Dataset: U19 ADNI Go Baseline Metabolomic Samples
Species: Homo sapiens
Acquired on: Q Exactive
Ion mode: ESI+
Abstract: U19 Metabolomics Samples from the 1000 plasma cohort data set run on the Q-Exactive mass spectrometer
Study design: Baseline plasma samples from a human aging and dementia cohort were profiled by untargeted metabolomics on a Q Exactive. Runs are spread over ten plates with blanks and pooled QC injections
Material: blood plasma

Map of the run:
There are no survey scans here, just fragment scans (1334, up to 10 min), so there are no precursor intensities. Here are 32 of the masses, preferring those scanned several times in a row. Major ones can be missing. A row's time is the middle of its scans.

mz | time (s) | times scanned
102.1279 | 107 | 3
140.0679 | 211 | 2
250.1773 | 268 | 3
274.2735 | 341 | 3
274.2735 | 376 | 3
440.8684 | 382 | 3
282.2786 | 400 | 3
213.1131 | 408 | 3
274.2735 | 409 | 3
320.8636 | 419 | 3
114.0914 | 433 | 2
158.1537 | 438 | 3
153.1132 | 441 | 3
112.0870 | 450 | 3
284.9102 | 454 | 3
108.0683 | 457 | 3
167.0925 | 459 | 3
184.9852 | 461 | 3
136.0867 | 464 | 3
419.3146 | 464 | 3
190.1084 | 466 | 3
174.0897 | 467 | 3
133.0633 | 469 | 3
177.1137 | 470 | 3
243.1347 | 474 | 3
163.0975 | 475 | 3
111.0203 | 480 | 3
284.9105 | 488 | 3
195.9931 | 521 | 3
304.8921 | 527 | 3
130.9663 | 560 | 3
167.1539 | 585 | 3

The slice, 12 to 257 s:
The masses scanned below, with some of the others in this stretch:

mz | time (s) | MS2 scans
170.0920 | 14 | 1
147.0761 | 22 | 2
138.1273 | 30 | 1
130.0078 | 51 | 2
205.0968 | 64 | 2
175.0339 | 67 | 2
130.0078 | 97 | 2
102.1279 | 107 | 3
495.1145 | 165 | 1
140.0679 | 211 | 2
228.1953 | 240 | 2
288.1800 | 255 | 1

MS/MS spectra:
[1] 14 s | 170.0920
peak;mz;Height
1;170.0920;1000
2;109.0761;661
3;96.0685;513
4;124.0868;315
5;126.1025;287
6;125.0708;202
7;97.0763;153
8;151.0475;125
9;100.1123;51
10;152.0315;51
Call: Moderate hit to 3-methylhistidine, Cn1cncc1CC(N)C(=O)O; C7H11N3O2 as [M+H]+. The formula is firmer than the structure. The isomer 1-Methyl-L-histidine (Cn1cnc(CC(N)C(=O)O)c1) fits about as well.
Peak formulas, by exact mass:
  170.0920 precursor
  126.1025 C6H12N3+
  125.0708 C6H9N2O+
  124.0868 C6H10N3+
  109.0761 C6H9N2+
  97.0763 C5H9N2+

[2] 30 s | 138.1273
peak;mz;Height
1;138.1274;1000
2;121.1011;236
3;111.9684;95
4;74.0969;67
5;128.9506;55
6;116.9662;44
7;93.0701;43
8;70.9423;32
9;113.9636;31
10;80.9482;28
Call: Composition C9H16N+; not identified further. Estimated probability 0.90.
Peak formulas, by exact mass:
  138.1274 precursor
  121.1011 C9H13+
  93.0701 C7H9+
  74.0969 C4H12N+

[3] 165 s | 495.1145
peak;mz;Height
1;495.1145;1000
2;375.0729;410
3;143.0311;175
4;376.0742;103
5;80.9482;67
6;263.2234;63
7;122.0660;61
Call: C18H24N4NaO9S+; most likely C18H24N4O9S as [M+Na]+. No structure assigned. Estimated probability 0.93. Class: Benzene and substituted derivatives. This ion alone may not settle the call.
Peak formulas, by exact mass:
  495.1145 precursor
  375.0729 C14H16N4NaO5S+
  143.0311 C4H8NaO4+

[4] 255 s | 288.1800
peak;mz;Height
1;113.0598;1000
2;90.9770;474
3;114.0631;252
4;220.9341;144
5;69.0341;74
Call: C14H26NO5+; most likely C14H22O5 as [M+NH4]+. No structure assigned. Estimated probability 0.94.
Peak formulas, by exact mass:
  113.0598 C6H9O2+
  69.0341 C4H5O+

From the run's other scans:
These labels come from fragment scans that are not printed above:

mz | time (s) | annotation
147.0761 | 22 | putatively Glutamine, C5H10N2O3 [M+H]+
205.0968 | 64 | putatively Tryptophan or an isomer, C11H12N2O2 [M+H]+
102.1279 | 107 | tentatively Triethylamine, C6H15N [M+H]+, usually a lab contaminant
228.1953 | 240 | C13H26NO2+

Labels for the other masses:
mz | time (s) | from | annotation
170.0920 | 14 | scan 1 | tentatively 3-methylhistidine or an isomer, C7H11N3O2 [M+H]+
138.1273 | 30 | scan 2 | C9H16N+
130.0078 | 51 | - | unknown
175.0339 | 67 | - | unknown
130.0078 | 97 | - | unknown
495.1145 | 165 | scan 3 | probably C18H24N4O9S [M+Na]+
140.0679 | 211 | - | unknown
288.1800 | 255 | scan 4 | probably C14H22O5 [M+NH4]+